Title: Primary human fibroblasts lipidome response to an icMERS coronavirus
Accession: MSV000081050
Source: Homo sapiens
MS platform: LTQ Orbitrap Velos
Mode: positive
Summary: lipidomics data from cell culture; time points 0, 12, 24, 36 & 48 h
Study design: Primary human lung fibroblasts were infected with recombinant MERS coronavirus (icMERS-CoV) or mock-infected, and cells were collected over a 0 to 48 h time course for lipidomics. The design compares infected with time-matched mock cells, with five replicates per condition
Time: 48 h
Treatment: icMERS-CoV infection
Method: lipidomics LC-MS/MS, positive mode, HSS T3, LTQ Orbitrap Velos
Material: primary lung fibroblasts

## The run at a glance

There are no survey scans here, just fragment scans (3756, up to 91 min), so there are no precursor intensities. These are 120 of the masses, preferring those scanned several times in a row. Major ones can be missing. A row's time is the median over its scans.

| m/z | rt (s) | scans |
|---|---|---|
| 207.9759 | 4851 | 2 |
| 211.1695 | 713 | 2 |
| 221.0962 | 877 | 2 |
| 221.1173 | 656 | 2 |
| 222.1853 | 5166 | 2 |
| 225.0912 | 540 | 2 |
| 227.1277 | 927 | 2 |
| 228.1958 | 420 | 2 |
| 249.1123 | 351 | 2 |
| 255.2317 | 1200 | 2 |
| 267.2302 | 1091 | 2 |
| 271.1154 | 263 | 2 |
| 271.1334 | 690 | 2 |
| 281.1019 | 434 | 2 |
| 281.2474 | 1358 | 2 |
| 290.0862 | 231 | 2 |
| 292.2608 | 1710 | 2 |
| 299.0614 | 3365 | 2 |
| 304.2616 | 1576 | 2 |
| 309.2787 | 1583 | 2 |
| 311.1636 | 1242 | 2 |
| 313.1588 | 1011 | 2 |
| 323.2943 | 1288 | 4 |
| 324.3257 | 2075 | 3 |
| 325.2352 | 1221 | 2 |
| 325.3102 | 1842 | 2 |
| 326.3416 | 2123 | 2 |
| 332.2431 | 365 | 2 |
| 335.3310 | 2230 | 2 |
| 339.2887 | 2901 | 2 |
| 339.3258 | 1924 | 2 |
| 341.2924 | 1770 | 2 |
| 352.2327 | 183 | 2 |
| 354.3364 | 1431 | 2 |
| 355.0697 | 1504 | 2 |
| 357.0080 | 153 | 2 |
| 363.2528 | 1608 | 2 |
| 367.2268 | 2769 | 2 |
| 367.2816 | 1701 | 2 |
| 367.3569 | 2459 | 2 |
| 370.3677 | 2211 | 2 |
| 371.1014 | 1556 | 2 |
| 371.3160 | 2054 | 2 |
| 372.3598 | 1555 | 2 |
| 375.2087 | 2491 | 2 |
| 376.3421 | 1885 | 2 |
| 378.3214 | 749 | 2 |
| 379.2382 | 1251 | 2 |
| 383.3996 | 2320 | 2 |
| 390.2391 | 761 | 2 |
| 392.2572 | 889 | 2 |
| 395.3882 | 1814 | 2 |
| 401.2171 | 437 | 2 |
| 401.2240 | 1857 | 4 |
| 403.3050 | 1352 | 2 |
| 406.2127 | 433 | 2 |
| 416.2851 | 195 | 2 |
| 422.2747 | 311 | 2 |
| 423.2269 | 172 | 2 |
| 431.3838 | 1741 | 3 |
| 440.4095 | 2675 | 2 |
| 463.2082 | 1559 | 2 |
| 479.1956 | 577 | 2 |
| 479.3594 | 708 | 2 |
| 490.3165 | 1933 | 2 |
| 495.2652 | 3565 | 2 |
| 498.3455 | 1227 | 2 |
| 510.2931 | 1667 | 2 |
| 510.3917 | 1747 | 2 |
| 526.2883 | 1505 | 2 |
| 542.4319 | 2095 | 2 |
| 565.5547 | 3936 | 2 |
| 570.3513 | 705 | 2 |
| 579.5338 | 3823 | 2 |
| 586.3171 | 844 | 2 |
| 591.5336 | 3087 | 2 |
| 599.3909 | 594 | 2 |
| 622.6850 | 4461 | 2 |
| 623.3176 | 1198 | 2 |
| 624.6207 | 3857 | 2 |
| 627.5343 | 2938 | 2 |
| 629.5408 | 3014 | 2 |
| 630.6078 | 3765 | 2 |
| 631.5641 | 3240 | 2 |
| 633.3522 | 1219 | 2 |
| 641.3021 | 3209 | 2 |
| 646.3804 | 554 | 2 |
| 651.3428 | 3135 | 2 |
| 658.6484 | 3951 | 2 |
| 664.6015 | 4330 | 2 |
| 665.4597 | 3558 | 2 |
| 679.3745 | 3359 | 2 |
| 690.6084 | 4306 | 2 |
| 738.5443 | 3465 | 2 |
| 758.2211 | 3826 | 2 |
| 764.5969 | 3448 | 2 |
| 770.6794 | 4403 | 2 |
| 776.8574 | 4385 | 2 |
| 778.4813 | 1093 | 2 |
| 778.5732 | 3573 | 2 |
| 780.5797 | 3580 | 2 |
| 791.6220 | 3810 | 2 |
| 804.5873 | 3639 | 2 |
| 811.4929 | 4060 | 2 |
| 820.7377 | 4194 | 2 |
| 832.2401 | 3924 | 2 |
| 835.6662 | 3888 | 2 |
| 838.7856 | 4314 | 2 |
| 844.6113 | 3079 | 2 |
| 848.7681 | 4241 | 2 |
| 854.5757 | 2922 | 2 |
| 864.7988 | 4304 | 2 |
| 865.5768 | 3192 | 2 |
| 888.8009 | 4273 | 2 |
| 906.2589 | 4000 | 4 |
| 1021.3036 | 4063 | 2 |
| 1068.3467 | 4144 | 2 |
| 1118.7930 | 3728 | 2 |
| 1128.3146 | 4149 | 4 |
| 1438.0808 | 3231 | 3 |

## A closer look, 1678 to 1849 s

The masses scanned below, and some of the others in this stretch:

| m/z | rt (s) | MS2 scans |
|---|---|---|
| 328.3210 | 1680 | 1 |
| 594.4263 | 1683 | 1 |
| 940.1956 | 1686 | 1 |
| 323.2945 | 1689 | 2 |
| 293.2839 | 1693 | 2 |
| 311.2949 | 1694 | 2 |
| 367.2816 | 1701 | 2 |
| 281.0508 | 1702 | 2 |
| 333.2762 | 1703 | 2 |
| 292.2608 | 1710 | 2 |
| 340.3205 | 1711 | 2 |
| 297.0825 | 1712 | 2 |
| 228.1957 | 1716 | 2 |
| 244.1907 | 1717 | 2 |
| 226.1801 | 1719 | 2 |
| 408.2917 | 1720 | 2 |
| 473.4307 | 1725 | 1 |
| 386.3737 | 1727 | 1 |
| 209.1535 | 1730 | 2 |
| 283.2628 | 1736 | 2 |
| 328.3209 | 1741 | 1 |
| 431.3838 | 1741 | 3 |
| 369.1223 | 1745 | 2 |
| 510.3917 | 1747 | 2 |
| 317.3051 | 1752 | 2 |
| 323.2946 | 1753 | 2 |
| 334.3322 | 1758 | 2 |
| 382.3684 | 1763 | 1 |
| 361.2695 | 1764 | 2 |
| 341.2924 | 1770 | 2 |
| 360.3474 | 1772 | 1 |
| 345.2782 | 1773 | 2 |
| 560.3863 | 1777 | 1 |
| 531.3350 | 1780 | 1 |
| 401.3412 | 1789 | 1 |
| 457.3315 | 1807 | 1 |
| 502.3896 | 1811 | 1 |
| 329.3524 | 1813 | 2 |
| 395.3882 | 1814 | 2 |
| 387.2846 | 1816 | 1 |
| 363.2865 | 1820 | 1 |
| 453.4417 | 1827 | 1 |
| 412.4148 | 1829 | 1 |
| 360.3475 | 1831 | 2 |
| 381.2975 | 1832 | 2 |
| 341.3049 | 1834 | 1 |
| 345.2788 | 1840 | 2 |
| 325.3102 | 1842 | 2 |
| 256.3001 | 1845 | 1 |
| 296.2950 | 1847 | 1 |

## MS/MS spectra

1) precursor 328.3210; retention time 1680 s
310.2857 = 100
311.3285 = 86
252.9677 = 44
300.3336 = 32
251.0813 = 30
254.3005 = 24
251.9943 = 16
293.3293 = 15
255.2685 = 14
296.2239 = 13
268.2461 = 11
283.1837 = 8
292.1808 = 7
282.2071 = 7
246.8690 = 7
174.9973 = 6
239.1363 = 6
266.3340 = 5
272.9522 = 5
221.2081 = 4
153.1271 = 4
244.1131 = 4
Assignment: Composition C20H42NO2+; not identified further. Much of the strong signal is not assigned to this ion.

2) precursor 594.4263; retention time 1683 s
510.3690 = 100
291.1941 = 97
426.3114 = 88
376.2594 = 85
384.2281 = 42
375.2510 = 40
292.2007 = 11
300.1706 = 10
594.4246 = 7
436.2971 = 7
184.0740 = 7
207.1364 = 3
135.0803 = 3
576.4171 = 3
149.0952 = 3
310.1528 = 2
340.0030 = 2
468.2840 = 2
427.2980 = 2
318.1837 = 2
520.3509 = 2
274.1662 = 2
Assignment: Tentative formulas, best first: C36H56N3O4+ 0.58. Under C36H56N3O4+: fragments: 510.3690 C31H48N3O3+, 426.3114 C26H40N3O2+, 384.2281 C22H30N3O3+, 376.2594 C21H34N3O3+, 300.1706 C17H22N3O2+, 292.2007 C16H26N3O2+.

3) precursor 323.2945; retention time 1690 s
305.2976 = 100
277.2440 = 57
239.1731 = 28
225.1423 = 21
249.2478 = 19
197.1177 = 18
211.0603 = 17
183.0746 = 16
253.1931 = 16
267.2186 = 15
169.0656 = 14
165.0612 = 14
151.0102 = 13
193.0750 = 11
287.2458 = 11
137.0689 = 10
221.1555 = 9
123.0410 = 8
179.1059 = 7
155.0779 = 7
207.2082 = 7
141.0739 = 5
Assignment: Composition C21H39O2+; not identified further. This scan alone may not settle the call. Much of the strong signal is not assigned to this ion.

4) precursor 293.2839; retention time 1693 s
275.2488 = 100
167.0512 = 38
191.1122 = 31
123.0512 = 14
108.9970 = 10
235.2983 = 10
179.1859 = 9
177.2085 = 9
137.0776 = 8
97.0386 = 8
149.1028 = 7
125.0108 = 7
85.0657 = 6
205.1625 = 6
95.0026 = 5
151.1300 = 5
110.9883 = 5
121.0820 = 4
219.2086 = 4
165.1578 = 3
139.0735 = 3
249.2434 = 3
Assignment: Composition C20H37O+; not identified further. This scan alone may not settle the call. Much of the strong signal is not assigned to this ion.

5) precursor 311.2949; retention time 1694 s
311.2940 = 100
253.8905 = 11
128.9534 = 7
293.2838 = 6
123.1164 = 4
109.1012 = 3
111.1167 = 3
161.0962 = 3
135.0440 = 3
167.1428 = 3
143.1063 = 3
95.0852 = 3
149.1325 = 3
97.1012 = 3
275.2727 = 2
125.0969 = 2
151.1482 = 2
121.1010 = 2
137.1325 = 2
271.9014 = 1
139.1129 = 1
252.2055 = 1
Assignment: Composition C20H39O2+; not identified further. Confidence 0.97.
Peaks: 95.0852 C7H11+ | 97.1012 C7H13+ | 109.1012 C8H13+ | 111.1167 C8H15+ | 121.1010 C9H13+ | 123.1164 C9H15+ | 125.0969 C8H13O+ | 137.1325 C10H17+ | 143.1063 C8H15O2+ | 149.1325 C11H17+ | 151.1482 C11H19+ | 167.1428 C11H19O+ | 275.2727 C20H35+ | 293.2838 C20H37O+ | 311.2940 C20H39O2+ precursor

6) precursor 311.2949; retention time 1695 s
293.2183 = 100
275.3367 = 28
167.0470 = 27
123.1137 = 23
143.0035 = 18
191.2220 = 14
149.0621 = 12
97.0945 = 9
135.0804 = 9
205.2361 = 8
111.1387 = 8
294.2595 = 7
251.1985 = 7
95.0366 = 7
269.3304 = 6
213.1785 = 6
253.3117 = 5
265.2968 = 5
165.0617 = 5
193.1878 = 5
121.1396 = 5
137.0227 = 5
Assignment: Composition C20H39O2+; not identified further. This scan alone may not settle the call. Much of the strong signal is not assigned to this ion.

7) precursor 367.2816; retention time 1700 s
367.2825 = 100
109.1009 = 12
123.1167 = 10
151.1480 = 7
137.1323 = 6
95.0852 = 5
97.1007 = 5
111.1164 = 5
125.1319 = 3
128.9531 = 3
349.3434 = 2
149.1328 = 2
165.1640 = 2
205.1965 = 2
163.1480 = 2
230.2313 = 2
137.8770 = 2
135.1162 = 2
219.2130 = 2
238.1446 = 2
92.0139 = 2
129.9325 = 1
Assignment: Best ion formula, uncertain: C20H40NaO4+. Confidence 0.51.
Peaks: 95.0852 C7H11+ | 97.1007 C7H13+ | 109.1009 C8H13+ | 111.1164 C8H15+ | 123.1167 C9H15+ | 125.1319 C9H17+ | 135.1162 C10H15+ | 137.1323 C10H17+ | 149.1328 C11H17+ | 151.1480 C11H19+ | 163.1480 C12H19+ | 165.1640 C12H21+ | 367.2825 C20H40NaO4+ precursor

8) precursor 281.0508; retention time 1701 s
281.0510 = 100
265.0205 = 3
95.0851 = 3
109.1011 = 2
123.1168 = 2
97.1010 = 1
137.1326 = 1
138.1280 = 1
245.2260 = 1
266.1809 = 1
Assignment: Not annotated.

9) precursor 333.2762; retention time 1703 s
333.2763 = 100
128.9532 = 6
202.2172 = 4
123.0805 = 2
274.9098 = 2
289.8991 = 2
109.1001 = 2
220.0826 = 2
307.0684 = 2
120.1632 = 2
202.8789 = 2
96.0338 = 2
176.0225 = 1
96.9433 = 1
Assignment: Best ion formula, uncertain: C20H38NaO2+. Another ion of the same compound would help confirm this.

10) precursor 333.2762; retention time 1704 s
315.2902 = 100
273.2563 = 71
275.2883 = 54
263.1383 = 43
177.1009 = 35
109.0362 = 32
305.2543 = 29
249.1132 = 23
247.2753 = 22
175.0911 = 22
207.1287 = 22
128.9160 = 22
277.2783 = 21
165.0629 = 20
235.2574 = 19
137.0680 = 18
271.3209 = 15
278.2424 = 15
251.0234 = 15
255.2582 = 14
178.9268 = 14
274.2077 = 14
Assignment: Best ion formula, uncertain: C20H38NaO2+. Another ion of the same compound would help confirm this. Much of the strong signal is not assigned to this ion.

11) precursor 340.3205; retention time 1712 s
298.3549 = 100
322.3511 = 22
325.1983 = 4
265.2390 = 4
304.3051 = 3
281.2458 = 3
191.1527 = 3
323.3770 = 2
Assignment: Best ion formula, uncertain: C21H42NO2+. Much of the strong signal is not assigned to this ion.

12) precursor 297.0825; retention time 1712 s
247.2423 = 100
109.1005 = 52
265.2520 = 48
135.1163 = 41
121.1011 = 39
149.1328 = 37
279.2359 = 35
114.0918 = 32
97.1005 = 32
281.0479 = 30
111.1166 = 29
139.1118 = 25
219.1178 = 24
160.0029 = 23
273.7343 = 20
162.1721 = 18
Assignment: No confident match or formula.

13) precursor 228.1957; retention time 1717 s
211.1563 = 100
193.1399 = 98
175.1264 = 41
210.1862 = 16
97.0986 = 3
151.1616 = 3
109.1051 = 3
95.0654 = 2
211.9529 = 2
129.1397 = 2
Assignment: Best ion formula, uncertain: C13H26NO2+. This scan alone may not settle the call. Much of the strong signal is not assigned to this ion.

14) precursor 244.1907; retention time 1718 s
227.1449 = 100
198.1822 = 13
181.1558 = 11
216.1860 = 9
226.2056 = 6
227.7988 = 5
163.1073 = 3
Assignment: Composition C13H26NO3+; not identified further. This scan alone may not settle the call. Much of the strong signal is not assigned to this ion.

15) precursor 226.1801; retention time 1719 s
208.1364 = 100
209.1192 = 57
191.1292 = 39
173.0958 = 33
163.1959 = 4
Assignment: Composition C13H24NO2+; not identified further. This scan alone may not settle the call. Much of the strong signal is not assigned to this ion.

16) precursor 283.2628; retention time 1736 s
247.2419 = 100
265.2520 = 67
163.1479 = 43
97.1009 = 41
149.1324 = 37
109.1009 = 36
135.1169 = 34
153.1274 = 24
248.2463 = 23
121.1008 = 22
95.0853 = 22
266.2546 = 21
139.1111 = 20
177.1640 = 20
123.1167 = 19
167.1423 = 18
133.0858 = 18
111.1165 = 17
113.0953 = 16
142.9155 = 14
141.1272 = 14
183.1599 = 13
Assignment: Precursor loses H2O to 265.2520, 2 H2O to 247.2419. Tentative formulas, best first: C18H35O2+ 0.94. If right, neutral C18H34O2, [M+H]+. Under C18H35O2+: fragments: 265.2520 C18H33O+, 247.2419 C18H31+, 167.1423 C11H19O+, 153.1274 C10H17O+, 149.1324 C11H17+, 141.1272 C9H17O+, 139.1111 C9H15O+, 135.1169 C10H15+, 123.1167 C9H15+, 121.1008 C9H13+, 113.0953 C7H13O+, 111.1165 C8H15+, 109.1009 C8H13+, 97.1009 C7H13+, 95.0853 C7H11+.

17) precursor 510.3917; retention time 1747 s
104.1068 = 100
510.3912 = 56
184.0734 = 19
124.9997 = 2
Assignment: Likely the lipid LPC O-18:0 (C26H56NO6P, [M+H]+). Confidence 0.75.
Peaks: 104.1068 C5H14NO+ | 184.0734 C5H15NO4P+ | 510.3912 C26H57NO6P+ precursor

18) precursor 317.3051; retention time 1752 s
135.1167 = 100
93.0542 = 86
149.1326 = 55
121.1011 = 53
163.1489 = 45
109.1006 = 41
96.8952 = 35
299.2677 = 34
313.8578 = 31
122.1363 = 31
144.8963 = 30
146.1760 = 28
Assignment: Best ion formula, uncertain: C19H41O3+. This scan alone may not settle the call. Confidence 0.75.
Peaks: 93.0542 C3H9O3+ | 109.1006 C8H13+ | 121.1011 C9H13+ | 135.1167 C10H15+ | 149.1326 C11H17+ | 163.1489 C12H19+

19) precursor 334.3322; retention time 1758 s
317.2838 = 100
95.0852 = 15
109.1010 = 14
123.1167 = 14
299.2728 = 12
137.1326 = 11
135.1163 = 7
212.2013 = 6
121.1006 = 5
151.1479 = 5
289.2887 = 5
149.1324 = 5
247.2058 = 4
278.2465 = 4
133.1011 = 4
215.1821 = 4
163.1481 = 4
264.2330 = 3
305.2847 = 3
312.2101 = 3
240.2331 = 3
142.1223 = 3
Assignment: Small ions: 123.1167 C9H15+, 121.1006 C9H13+, 109.1010 C8H13+, 95.0852 C7H11+.

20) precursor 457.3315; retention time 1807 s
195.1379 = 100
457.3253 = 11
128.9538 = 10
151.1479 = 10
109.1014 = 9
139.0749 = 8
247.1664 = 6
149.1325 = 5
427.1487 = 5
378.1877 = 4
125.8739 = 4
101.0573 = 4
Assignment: Tentative formulas, best first: C29H45O4+ 0.60. If right, neutral C29H44O4, [M+H]+. Under C29H45O4+: fragments: 195.1379 C12H19O2+, 151.1479 C11H19+, 149.1325 C11H17+, 139.0749 C8H11O2+, 109.1014 C8H13+.

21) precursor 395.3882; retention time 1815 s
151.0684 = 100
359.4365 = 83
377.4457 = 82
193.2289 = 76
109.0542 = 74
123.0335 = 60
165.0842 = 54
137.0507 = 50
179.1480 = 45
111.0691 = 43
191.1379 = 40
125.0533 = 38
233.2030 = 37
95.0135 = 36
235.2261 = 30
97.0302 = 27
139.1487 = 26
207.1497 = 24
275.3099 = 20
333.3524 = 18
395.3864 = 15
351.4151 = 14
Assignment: Composition C26H51O2+; not identified further. This scan alone may not settle the call. Much of the strong signal is not assigned to this ion.

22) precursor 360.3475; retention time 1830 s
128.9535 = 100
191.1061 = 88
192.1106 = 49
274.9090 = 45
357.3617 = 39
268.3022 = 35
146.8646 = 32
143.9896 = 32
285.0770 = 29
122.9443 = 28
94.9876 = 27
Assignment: Best ion formula, uncertain: C21H46NO3+. This scan alone may not settle the call.

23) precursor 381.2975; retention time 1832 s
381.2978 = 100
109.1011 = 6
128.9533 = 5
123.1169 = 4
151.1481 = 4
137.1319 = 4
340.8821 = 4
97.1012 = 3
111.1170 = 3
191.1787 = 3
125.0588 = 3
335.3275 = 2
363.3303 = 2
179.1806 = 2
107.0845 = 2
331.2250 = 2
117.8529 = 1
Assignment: Best ion formula, uncertain: C21H42NaO4+. This scan alone may not settle the call. Confidence 0.76.
Peaks: 97.1012 C7H13+ | 107.0845 C8H11+ | 109.1011 C8H13+ | 111.1170 C8H15+ | 123.1169 C9H15+ | 125.0588 C7H9O2+ | 137.1319 C10H17+ | 151.1481 C11H19+ | 191.1787 C14H23+ | 381.2978 C21H42NaO4+ precursor

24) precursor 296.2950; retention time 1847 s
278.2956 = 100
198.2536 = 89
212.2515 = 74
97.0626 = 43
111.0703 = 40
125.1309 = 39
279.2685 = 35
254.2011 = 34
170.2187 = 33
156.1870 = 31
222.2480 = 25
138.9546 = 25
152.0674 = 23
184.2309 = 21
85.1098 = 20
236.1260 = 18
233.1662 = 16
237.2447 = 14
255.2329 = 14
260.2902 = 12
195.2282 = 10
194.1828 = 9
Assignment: Best ion formula, uncertain: C19H38NO+. This scan alone may not settle the call. Much of the strong signal is not assigned to this ion.

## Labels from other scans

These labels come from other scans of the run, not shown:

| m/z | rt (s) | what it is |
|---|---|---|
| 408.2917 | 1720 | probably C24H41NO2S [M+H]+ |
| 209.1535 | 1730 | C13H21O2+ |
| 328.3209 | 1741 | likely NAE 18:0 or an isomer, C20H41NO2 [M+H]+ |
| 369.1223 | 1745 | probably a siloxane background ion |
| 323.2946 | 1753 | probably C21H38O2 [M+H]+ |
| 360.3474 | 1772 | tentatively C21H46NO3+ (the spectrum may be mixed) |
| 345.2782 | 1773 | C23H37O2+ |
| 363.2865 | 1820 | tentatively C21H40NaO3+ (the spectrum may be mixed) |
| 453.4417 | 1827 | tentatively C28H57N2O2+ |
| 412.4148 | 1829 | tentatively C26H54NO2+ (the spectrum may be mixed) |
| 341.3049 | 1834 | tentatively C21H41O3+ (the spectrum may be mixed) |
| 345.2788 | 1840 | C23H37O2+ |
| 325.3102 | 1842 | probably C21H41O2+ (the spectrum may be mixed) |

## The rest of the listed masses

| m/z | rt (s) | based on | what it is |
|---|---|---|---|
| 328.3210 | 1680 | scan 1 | probably C20H42NO2+ (the spectrum may be mixed) |
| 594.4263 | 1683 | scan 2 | no label |
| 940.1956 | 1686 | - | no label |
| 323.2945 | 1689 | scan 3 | probably C21H39O2+ (the spectrum may be mixed) |
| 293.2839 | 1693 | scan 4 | probably C20H37O+ (the spectrum may be mixed) |
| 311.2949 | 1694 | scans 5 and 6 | C20H39O2+ |
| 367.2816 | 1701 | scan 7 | tentatively C20H40NaO4+ |
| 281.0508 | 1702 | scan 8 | no label |
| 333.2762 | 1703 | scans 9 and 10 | tentatively C20H38NaO2+ |
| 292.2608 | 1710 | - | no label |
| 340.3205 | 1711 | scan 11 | tentatively C21H42NO2+ (the spectrum may be mixed) |
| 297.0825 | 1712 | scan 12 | no label |
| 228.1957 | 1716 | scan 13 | tentatively C13H26NO2+ (the spectrum may be mixed) |
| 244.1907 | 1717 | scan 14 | probably C13H26NO3+ (the spectrum may be mixed) |
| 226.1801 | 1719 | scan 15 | probably C13H24NO2+ (the spectrum may be mixed) |
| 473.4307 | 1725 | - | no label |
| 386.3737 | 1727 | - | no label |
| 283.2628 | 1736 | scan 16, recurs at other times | no label (perhaps background, or a peak's tail) |
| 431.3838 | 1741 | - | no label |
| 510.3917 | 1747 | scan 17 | likely LPC O-18:0, C26H56NO6P [M+H]+ |
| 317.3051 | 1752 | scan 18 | tentatively C19H41O3+ |
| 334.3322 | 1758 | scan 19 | no label |
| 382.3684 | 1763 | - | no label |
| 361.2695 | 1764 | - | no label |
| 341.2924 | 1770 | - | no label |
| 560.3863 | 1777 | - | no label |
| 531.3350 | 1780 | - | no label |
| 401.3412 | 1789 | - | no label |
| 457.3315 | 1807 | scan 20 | no label |
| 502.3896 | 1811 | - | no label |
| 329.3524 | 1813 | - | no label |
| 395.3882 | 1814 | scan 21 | probably C26H51O2+ (the spectrum may be mixed) |
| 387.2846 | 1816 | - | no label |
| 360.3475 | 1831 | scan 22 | tentatively C21H46NO3+ |
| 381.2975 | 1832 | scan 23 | tentatively C21H42NaO4+ |
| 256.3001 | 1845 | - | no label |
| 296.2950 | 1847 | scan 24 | tentatively C19H38NO+ (the spectrum may be mixed) |